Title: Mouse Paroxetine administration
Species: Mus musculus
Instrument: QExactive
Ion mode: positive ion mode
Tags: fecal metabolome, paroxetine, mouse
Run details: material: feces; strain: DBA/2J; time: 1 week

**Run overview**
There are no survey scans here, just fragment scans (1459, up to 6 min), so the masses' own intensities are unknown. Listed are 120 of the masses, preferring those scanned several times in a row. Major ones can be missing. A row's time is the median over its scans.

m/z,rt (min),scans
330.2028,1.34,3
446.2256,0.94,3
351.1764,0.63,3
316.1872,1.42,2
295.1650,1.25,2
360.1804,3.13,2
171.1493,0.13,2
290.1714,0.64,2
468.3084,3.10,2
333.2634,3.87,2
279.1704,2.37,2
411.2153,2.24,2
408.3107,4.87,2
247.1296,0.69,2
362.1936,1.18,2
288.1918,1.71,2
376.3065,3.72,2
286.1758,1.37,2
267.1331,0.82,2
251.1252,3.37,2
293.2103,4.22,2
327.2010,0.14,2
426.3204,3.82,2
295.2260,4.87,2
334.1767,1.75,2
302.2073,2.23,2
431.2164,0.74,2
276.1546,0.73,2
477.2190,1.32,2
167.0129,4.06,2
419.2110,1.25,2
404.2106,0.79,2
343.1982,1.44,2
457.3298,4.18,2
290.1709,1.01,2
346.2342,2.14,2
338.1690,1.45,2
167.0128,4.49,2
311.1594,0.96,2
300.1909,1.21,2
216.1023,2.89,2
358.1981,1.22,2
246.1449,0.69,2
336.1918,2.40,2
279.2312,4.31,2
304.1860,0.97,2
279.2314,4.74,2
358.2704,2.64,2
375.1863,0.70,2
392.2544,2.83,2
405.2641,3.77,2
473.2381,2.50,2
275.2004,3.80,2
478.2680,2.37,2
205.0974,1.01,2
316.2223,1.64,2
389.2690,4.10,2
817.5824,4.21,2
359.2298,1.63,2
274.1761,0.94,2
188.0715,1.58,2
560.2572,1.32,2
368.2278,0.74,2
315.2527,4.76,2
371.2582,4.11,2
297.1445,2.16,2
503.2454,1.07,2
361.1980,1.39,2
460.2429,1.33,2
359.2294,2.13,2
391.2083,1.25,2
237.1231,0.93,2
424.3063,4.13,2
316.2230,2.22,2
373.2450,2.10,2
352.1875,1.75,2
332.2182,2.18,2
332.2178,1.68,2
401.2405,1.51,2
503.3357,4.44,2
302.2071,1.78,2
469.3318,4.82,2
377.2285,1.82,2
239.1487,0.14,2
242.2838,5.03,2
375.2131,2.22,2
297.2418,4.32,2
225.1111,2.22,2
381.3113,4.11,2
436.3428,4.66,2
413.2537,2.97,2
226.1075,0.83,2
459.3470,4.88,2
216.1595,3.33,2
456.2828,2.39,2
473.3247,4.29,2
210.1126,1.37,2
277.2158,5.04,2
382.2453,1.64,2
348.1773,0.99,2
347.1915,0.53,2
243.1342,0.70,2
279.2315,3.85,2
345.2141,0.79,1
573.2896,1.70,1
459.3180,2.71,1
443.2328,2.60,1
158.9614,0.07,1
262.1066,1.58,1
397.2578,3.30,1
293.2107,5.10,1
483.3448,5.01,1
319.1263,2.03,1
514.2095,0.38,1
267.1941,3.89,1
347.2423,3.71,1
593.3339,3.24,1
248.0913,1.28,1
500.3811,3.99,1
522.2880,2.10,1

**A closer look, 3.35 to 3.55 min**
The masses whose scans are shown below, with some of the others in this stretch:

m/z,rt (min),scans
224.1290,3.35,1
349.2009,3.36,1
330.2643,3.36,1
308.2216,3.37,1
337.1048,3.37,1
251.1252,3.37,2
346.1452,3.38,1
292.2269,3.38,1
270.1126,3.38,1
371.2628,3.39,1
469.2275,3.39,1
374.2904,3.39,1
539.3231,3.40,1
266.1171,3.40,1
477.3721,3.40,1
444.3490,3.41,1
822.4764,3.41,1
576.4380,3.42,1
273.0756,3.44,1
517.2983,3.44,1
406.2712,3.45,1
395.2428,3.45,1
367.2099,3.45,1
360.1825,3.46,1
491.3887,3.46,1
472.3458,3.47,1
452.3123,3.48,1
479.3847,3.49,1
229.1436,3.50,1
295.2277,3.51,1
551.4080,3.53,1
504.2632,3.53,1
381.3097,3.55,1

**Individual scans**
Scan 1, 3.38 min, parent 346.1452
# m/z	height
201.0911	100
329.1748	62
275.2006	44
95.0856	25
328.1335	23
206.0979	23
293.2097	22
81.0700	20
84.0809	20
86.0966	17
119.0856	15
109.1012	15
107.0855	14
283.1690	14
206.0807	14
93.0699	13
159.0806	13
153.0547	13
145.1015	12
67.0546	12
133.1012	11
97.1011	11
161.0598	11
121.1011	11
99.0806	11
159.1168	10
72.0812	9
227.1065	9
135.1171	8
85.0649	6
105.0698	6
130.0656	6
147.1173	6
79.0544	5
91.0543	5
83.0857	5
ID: Mass differences fit H2O to 328.1335. Small ions: 159.1168 C12H15+, 147.1173 C11H15+, 145.1015 C11H13+, 135.1171 C10H15+, 133.1012 C10H13+, 130.0656 C9H8N+, 121.1011 C9H13+, 119.0856 C9H11+, 109.1012 C8H13+, 107.0855 C8H11+, 105.0698 C8H9+, 99.0806 C6H11O+, 97.1011 C7H13+, 95.0856 C7H11+, 93.0699 C7H9+, 91.0543 C7H7+, 86.0966 C5H12N+, 84.0809 C5H10N+, 83.0857 C6H11+, 81.0700 C6H9+, 79.0544 C6H7+, 72.0812 C4H10N+, 67.0546 C5H7+. Commonly read as 86.0966 (leucine or isoleucine immonium), 84.0809 (lysine or pipecolate immonium), though other structures fit.

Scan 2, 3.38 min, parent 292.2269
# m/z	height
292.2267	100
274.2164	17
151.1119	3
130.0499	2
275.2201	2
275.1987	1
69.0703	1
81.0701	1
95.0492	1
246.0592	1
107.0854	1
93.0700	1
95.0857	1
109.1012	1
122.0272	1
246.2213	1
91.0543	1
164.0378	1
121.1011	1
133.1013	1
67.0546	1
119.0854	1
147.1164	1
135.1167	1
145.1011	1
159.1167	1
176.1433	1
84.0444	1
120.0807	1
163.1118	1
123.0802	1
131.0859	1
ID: The ion is C18H30NO2+.
Fragment ions: m/z 292.2267 precursor; m/z 274.2164 C18H28NO+ (loss of H2O); m/z 246.2213 C17H28N+ (loss of CH2O2); m/z 176.1433 C12H18N+; m/z 159.1167 C12H15+; m/z 151.1119 C10H15O+; m/z 147.1164 C11H15+; m/z 145.1011 C11H13+; m/z 135.1167 C10H15+; m/z 133.1013 C10H13+; m/z 121.1011 C9H13+; m/z 119.0854 C9H11+; m/z 109.1012 C8H13+; m/z 107.0854 C8H11+; m/z 95.0857 C7H11+; m/z 95.0492 C6H7O+; m/z 93.0700 C7H9+; m/z 91.0543 C7H7+; m/z 84.0444 C4H6NO+; m/z 81.0701 C6H9+; m/z 69.0703 C5H9+; m/z 67.0546 C5H7+

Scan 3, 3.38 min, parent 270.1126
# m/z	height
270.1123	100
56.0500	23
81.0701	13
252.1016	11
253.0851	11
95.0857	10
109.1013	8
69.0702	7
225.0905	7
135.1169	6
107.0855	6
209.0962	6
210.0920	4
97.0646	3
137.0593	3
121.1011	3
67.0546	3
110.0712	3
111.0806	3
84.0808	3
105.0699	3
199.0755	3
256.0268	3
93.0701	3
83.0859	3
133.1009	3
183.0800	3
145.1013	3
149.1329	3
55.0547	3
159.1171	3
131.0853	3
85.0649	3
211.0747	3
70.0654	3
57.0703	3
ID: The ion is C16H16NO3+.
Fragment ions: m/z 270.1123 precursor; m/z 253.0851 C16H13O3+ (loss of NH3); m/z 252.1016 C16H14NO2+ (loss of H2O); m/z 225.0905 C15H13O2+ (loss of CH3NO); m/z 211.0747 C14H11O2+ (loss of C2H5NO); m/z 210.0920 C14H12NO+ (loss of C2H4O2); m/z 209.0962 C15H13O+ (loss of CH3NO2); m/z 199.0755 C13H11O2+ (loss of C3H5NO); m/z 183.0800 C13H11O+ (loss of C3H5NO2); m/z 145.1013 C11H13+; m/z 137.0593 C8H9O2+; m/z 133.1009 C10H13+; m/z 131.0853 C10H11+; m/z 111.0806 C7H11O+; m/z 107.0855 C8H11+; m/z 105.0699 C8H9+; m/z 97.0646 C6H9O+; m/z 95.0857 C7H11+; m/z 93.0701 C7H9+; m/z 85.0649 C5H9O+; m/z 84.0808 C5H10N+; m/z 83.0859 C6H11+; m/z 81.0701 C6H9+; m/z 70.0654 C4H8N+; m/z 69.0702 C5H9+; m/z 67.0546 C5H7+; m/z 57.0703 C4H9+; m/z 56.0500 C3H6N+; m/z 55.0547 C4H7+
Candidates for C16H17NO4 [M+H-H2O]+, with the chance of each: Noroxymorphone, O=C1CCC2(O)C3Cc4ccc(O)c5c4C2(CCN3)C1O5 19%; none of these 81%

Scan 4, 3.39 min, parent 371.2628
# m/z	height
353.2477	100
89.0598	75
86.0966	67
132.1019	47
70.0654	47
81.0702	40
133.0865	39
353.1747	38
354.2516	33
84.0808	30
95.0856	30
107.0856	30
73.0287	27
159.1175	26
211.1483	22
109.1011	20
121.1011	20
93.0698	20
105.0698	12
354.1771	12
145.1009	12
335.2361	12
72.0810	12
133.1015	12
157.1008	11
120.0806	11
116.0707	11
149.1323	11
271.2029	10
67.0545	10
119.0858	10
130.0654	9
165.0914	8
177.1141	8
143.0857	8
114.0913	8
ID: Small ions: 159.1175 C12H15+, 157.1008 C12H13+, 149.1323 C11H17+, 145.1009 C11H13+, 143.0857 C11H11+, 133.1015 C10H13+, 133.0865 C6H13O3+, 130.0654 C9H8N+, 121.1011 C9H13+, 120.0806 C8H10N+, 119.0858 C9H11+, 116.0707 C5H10NO2+, 109.1011 C8H13+, 107.0856 C8H11+, 105.0698 C8H9+, 95.0856 C7H11+, 93.0698 C7H9+, 89.0598 C4H9O2+, 86.0966 C5H12N+, 84.0808 C5H10N+, 81.0702 C6H9+, 73.0287 C3H5O2+, 72.0810 C4H10N+, 70.0654 C4H8N+, 67.0545 C5H7+. Commonly read as 133.0865 (polyethylene glycol unit), 89.0598 (polyethylene glycol unit), 86.0966 (leucine or isoleucine immonium), though other structures fit.

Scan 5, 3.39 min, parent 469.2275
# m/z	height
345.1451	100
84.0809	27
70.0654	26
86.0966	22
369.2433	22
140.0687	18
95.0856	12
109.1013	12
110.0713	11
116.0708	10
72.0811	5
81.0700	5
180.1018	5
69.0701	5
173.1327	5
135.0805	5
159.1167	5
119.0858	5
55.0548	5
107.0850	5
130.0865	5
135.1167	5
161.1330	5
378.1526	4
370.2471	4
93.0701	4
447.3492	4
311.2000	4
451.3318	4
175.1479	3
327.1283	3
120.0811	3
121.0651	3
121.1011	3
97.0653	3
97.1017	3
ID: Small ions: 173.1327 C13H17+, 116.0708 C5H10NO2+, 109.1013 C8H13+, 95.0856 C7H11+, 86.0966 C5H12N+, 84.0809 C5H10N+, 81.0700 C6H9+, 72.0811 C4H10N+, 70.0654 C4H8N+, 69.0701 C5H9+. Commonly read as 86.0966 (leucine or isoleucine immonium), 84.0809 (lysine or pipecolate immonium), 70.0654 (proline immonium), though other structures fit.

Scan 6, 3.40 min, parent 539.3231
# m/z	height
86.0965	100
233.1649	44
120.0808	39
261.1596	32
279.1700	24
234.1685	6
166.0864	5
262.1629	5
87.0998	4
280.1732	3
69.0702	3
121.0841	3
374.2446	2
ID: The ion is C30H43N4O5+.
Fragment ions: m/z 279.1700 C15H23N2O3+; m/z 261.1596 C15H21N2O2+; m/z 233.1649 C14H21N2O+; m/z 166.0864 C9H12NO2+; m/z 120.0808 C8H10N+; m/z 86.0965 C5H12N+

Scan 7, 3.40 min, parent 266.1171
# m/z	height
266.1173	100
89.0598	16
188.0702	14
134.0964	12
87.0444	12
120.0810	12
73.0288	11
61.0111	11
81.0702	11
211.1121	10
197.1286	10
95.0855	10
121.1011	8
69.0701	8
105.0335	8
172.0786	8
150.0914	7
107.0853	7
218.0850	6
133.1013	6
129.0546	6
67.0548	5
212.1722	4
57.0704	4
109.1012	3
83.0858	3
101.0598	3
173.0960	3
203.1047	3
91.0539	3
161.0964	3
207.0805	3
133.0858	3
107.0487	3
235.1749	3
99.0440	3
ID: Mass differences fit C6H6 to 188.0702. Small ions: 134.0964 C9H12N+, 133.1013 C10H13+, 121.1011 C9H13+, 120.0810 C8H10N+, 109.1012 C8H13+, 107.0853 C8H11+, 95.0855 C7H11+, 91.0539 C7H7+, 89.0598 C4H9O2+, 87.0444 C4H7O2+, 83.0858 C6H11+, 81.0702 C6H9+, 73.0288 C3H5O2+, 69.0701 C5H9+, 67.0548 C5H7+, 57.0704 C4H9+. Commonly read as 120.0810 (phenylalanine immonium), 91.0539 (benzyl or tropylium), 89.0598 (polyethylene glycol unit), though other structures fit.

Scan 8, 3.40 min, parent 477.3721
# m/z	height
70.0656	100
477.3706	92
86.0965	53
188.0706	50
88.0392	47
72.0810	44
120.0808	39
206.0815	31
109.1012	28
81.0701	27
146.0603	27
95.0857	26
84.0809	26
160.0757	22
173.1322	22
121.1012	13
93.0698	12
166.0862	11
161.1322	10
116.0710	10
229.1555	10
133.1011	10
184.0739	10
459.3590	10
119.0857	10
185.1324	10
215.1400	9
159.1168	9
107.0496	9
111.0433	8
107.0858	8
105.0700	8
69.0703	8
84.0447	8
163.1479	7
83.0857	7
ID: Tentative composition C28H49N2O4+.
Fragment ions: m/z 477.3706 precursor; m/z 459.3590 C28H47N2O3+ (loss of H2O); m/z 229.1555 C11H21N2O3+; m/z 215.1400 C10H19N2O3+; m/z 206.0815 C11H12NO3+; m/z 188.0706 C11H10NO2+; m/z 185.1324 C14H17+; m/z 173.1322 C13H17+; m/z 166.0862 C9H12NO2+; m/z 163.1479 C12H19+; m/z 161.1322 C12H17+; m/z 160.0757 C10H10NO+; m/z 159.1168 C12H15+; m/z 146.0603 C9H8NO+; m/z 133.1011 C10H13+; m/z 121.1012 C9H13+; m/z 120.0808 C8H10N+; m/z 119.0857 C9H11+; m/z 116.0710 C5H10NO2+; m/z 111.0433 C6H7O2+; m/z 109.1012 C8H13+; m/z 107.0858 C8H11+; m/z 107.0496 C7H7O+; m/z 105.0700 C8H9+; m/z 95.0857 C7H11+; m/z 93.0698 C7H9+; m/z 88.0392 C3H6NO2+; m/z 86.0965 C5H12N+; m/z 84.0809 C5H10N+; m/z 84.0447 C4H6NO+; m/z 83.0857 C6H11+; m/z 81.0701 C6H9+; m/z 72.0810 C4H10N+; m/z 70.0656 C4H8N+; m/z 69.0703 C5H9+

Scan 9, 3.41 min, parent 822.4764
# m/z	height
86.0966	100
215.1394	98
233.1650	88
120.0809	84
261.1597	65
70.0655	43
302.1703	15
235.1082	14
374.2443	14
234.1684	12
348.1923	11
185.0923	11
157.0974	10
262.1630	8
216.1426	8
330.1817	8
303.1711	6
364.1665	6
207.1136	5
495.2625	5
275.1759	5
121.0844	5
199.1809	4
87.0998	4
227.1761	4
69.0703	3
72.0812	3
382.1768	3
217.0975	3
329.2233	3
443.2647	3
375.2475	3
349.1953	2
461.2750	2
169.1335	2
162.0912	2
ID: C43H64N7O9+; most likely C43H63N7O9 as [M+H]+. No structure assigned.
Fragment ions: m/z 374.2443 C21H32N3O3+; m/z 364.1665 C21H22N3O3+; m/z 330.1817 C18H24N3O3+; m/z 302.1703 C13H24N3O5+; m/z 275.1759 C16H23N2O2+; m/z 261.1597 C15H21N2O2+; m/z 235.1082 C12H15N2O3+; m/z 233.1650 C14H21N2O+; m/z 215.1394 C10H19N2O3+; m/z 207.1136 C11H15N2O2+; m/z 185.0923 C8H13N2O3+; m/z 157.0974 C7H13N2O2+; m/z 120.0809 C8H10N+; m/z 86.0966 C5H12N+; m/z 70.0655 C4H8N+

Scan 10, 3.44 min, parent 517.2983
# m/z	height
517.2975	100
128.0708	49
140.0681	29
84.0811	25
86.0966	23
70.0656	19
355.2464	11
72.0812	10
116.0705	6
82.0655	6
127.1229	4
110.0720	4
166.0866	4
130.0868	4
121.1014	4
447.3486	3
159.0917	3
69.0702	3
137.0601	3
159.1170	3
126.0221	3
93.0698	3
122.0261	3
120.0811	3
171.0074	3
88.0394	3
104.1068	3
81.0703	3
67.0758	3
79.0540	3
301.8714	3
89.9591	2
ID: Mass differences fit C6H10O5 to 355.2464. Small ions: 159.1170 C12H15+, 159.0917 C10H11N2+, 130.0868 C6H12NO2+, 128.0708 C6H10NO2+, 127.1229 C7H15N2+, 121.1014 C9H13+, 120.0811 C8H10N+, 116.0705 C5H10NO2+, 104.1068 C5H14NO+, 93.0698 C7H9+, 88.0394 C3H6NO2+, 86.0966 C5H12N+, 84.0811 C5H10N+, 82.0655 C5H8N+, 81.0703 C6H9+, 79.0540 C6H7+, 72.0812 C4H10N+, 70.0656 C4H8N+, 69.0702 C5H9+. Commonly read as 86.0966 (leucine or isoleucine immonium), 84.0811 (lysine or pipecolate immonium), 70.0656 (proline immonium), though other structures fit.

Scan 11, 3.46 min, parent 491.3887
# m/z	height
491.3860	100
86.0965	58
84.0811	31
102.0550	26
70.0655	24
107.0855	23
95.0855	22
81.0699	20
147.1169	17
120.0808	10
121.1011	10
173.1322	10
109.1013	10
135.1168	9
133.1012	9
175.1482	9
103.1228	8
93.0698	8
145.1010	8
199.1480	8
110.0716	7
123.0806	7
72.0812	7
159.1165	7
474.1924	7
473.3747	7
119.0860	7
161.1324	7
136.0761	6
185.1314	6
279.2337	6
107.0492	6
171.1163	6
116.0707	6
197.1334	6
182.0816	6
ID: Small ions: 173.1322 C13H17+, 171.1163 C13H15+, 161.1324 C12H17+, 159.1165 C12H15+, 147.1169 C11H15+, 145.1010 C11H13+, 136.0761 C8H10NO+, 135.1168 C10H15+, 133.1012 C10H13+, 121.1011 C9H13+, 120.0808 C8H10N+, 119.0860 C9H11+, 116.0707 C5H10NO2+, 109.1013 C8H13+, 107.0855 C8H11+, 103.1228 C5H15N2+, 102.0550 C4H8NO2+, 95.0855 C7H11+, 93.0698 C7H9+, 86.0965 C5H12N+, 84.0811 C5H10N+, 81.0699 C6H9+, 72.0812 C4H10N+, 70.0655 C4H8N+. Commonly read as 120.0808 (phenylalanine immonium), 86.0965 (leucine or isoleucine immonium), 84.0811 (lysine or pipecolate immonium), though other structures fit.

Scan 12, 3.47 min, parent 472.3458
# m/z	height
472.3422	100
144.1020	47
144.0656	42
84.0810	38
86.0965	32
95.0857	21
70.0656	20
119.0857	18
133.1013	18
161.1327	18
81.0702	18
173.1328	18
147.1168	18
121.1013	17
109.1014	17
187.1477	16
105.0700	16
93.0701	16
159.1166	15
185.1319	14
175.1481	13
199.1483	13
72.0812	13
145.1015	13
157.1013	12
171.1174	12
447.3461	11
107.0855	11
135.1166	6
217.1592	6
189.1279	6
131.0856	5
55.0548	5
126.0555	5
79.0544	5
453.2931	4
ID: Candidate ion formulas, none certain: C26H50NO4S+, score 0.87. If right, neutral C26H49NO4S, [M+H]+. Assuming C26H50NO4S+: peaks explained: 217.1592 C15H21O+, 199.1483 C15H19+, 189.1279 C13H17O+, 187.1477 C14H19+, 185.1319 C14H17+, 175.1481 C13H19+, 173.1328 C13H17+, 171.1174 C13H15+, 161.1327 C12H17+, 159.1166 C12H15+, 157.1013 C12H13+, 147.1168 C11H15+, 145.1015 C11H13+, 144.1020 C7H14NO2+, 144.0656 C6H10NO3+, 135.1166 C10H15+, 133.1013 C10H13+, 131.0856 C10H11+, 126.0555 C6H8NO2+, 121.1013 C9H13+, 119.0857 C9H11+, 109.1014 C8H13+, 107.0855 C8H11+, 105.0700 C8H9+, 95.0857 C7H11+, 93.0701 C7H9+, 86.0965 C5H12N+, 84.0810 C5H10N+, 81.0702 C6H9+, 79.0544 C6H7+, 72.0812 C4H10N+, 70.0656 C4H8N+, 55.0548 C4H7+.

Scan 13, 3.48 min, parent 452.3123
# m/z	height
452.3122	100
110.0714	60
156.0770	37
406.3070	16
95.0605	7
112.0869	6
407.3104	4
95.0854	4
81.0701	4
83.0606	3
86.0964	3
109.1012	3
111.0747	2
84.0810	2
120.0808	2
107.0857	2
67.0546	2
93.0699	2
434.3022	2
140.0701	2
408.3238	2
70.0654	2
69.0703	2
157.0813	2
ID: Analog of FA 18:2 amide of histidine; mass difference +34.0055, +H2O2. Formula C24H41N3O5, [M+H]+. Probably two hydroxyls across a double bond; the site is not known. The scaffold is a hypothesis.
Fragment ions: m/z 452.3122 precursor; m/z 434.3022 C24H40N3O4+ (loss of H2O); m/z 406.3070 C23H40N3O3+ (loss of CH2O2); m/z 156.0770 C6H10N3O2+; m/z 112.0869 C5H10N3+; m/z 110.0714 C5H8N3+; m/z 95.0854 C7H11+; m/z 95.0605 C5H7N2+; m/z 83.0606 C4H7N2+; m/z 81.0701 C6H9+

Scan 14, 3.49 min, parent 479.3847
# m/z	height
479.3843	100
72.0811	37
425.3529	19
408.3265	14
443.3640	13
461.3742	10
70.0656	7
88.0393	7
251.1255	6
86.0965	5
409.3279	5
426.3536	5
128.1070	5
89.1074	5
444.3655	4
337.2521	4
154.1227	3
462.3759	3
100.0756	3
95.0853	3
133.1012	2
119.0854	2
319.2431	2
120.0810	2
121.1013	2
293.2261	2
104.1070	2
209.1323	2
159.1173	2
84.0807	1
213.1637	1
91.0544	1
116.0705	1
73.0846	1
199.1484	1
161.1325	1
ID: [M+H]+ of C28H50N2O4. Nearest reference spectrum Putrescine-CA, CC(CCC(=O)NCCCCN)C1CCC2C3C(O)CC4CC(O)CCC4(C)C3CC(O)C12C; the fit is partial, so an isomer is as likely.
Fragment ions: m/z 479.3843 precursor; m/z 461.3742 C28H49N2O3+ (loss of H2O); m/z 443.3640 C28H47N2O2+ (loss of 2 H2O); m/z 425.3529 C28H45N2O+ (loss of 3 H2O); m/z 408.3265 C28H42NO+; m/z 213.1637 C16H21+; m/z 209.1323 C16H17+; m/z 199.1484 C15H19+; m/z 161.1325 C12H17+; m/z 159.1173 C12H15+; m/z 154.1227 C9H16NO+; m/z 133.1012 C10H13+; m/z 128.1070 C7H14NO+; m/z 119.0854 C9H11+; m/z 100.0756 C5H10NO+; m/z 95.0853 C7H11+; m/z 89.1074 C4H13N2+; m/z 72.0811 C4H10N+

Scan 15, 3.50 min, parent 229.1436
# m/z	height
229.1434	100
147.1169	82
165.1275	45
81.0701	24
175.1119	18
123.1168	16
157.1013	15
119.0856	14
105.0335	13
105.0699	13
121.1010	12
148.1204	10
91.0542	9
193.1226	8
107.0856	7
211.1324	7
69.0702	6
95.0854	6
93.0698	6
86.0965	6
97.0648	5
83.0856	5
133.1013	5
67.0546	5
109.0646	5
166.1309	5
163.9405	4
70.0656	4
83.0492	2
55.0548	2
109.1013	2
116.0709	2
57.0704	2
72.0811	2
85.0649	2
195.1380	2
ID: C12H20O4, [M+H]+: FA 12:2;O2 or an isomer (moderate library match). Class: fatty acid.
Fragment ions: m/z 229.1434 precursor; m/z 193.1226 C12H17O2+ (loss of 2 H2O); m/z 175.1119 C12H15O+ (loss of 3 H2O); m/z 165.1275 C11H17O+ (loss of CH2O2 + H2O); m/z 157.1013 C12H13+; m/z 147.1169 C11H15+; m/z 133.1013 C10H13+; m/z 123.1168 C9H15+; m/z 121.1010 C9H13+; m/z 119.0856 C9H11+; m/z 109.1013 C8H13+; m/z 109.0646 C7H9O+; m/z 107.0856 C8H11+; m/z 105.0699 C8H9+; m/z 97.0648 C6H9O+; m/z 95.0854 C7H11+; m/z 93.0698 C7H9+; m/z 91.0542 C7H7+; m/z 85.0649 C5H9O+; m/z 83.0856 C6H11+; m/z 83.0492 C5H7O+; m/z 81.0701 C6H9+; m/z 69.0702 C5H9+; m/z 67.0546 C5H7+; m/z 57.0704 C4H9+; m/z 55.0548 C4H7+

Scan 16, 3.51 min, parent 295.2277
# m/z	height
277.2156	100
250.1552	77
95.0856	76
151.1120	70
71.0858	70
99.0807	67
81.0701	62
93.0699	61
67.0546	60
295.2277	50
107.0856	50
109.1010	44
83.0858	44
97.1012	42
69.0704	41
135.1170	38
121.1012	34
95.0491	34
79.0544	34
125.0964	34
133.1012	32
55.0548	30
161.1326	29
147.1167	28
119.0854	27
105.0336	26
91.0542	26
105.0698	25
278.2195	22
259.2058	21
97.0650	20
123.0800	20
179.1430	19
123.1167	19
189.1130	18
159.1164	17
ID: The ion is C18H31O3+. Class: Fatty Acyls.
Fragment ions: m/z 295.2277 precursor; m/z 277.2156 C18H29O2+ (loss of H2O); m/z 259.2058 C18H27O+ (loss of 2 H2O); m/z 179.1430 C12H19O+; m/z 161.1326 C12H17+; m/z 159.1164 C12H15+; m/z 151.1120 C10H15O+; m/z 147.1167 C11H15+; m/z 135.1170 C10H15+; m/z 133.1012 C10H13+; m/z 125.0964 C8H13O+; m/z 123.1167 C9H15+; m/z 123.0800 C8H11O+; m/z 121.1012 C9H13+; m/z 119.0854 C9H11+; m/z 109.1010 C8H13+; m/z 107.0856 C8H11+; m/z 105.0698 C8H9+; m/z 105.0336 C7H5O+; m/z 99.0807 C6H11O+; m/z 97.1012 C7H13+; m/z 97.0650 C6H9O+; m/z 95.0856 C7H11+; m/z 95.0491 C6H7O+; m/z 93.0699 C7H9+; m/z 91.0542 C7H7+; m/z 83.0858 C6H11+; m/z 81.0701 C6H9+; m/z 79.0544 C6H7+; m/z 71.0858 C5H11+; m/z 69.0704 C5H9+; m/z 67.0546 C5H7+; m/z 55.0548 C4H7+

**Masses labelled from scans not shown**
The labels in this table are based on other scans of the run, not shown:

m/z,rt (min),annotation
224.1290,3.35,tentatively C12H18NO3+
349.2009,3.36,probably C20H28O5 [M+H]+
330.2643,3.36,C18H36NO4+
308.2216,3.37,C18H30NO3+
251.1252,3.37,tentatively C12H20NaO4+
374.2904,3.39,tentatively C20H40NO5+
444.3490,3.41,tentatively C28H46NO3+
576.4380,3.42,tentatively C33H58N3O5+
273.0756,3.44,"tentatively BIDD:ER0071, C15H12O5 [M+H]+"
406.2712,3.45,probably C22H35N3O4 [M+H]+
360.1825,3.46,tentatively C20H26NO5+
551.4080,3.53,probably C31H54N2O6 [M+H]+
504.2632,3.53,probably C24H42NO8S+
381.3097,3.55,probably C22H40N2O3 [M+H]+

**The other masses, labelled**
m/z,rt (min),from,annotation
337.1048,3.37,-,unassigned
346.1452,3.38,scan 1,unassigned
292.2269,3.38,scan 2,C18H30NO2+
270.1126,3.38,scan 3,C16H16NO3+
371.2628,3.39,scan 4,unassigned
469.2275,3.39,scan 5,unassigned
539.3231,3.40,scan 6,C30H43N4O5+
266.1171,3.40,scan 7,unassigned
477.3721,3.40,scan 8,tentatively C28H49N2O4+
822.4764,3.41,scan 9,probably C43H63N7O9 [M+H]+
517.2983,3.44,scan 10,unassigned
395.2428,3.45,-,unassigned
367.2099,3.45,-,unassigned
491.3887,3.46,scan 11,unassigned
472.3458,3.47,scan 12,unassigned
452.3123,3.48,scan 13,probably C24H41N3O5 [M+H]+
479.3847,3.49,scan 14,"tentatively Putrescine-CA or an isomer, C28H50N2O4 [M+H]+"
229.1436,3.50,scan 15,"tentatively FA 12:2;O2 or an isomer, C12H20O4 [M+H]+"
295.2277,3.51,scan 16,C18H31O3+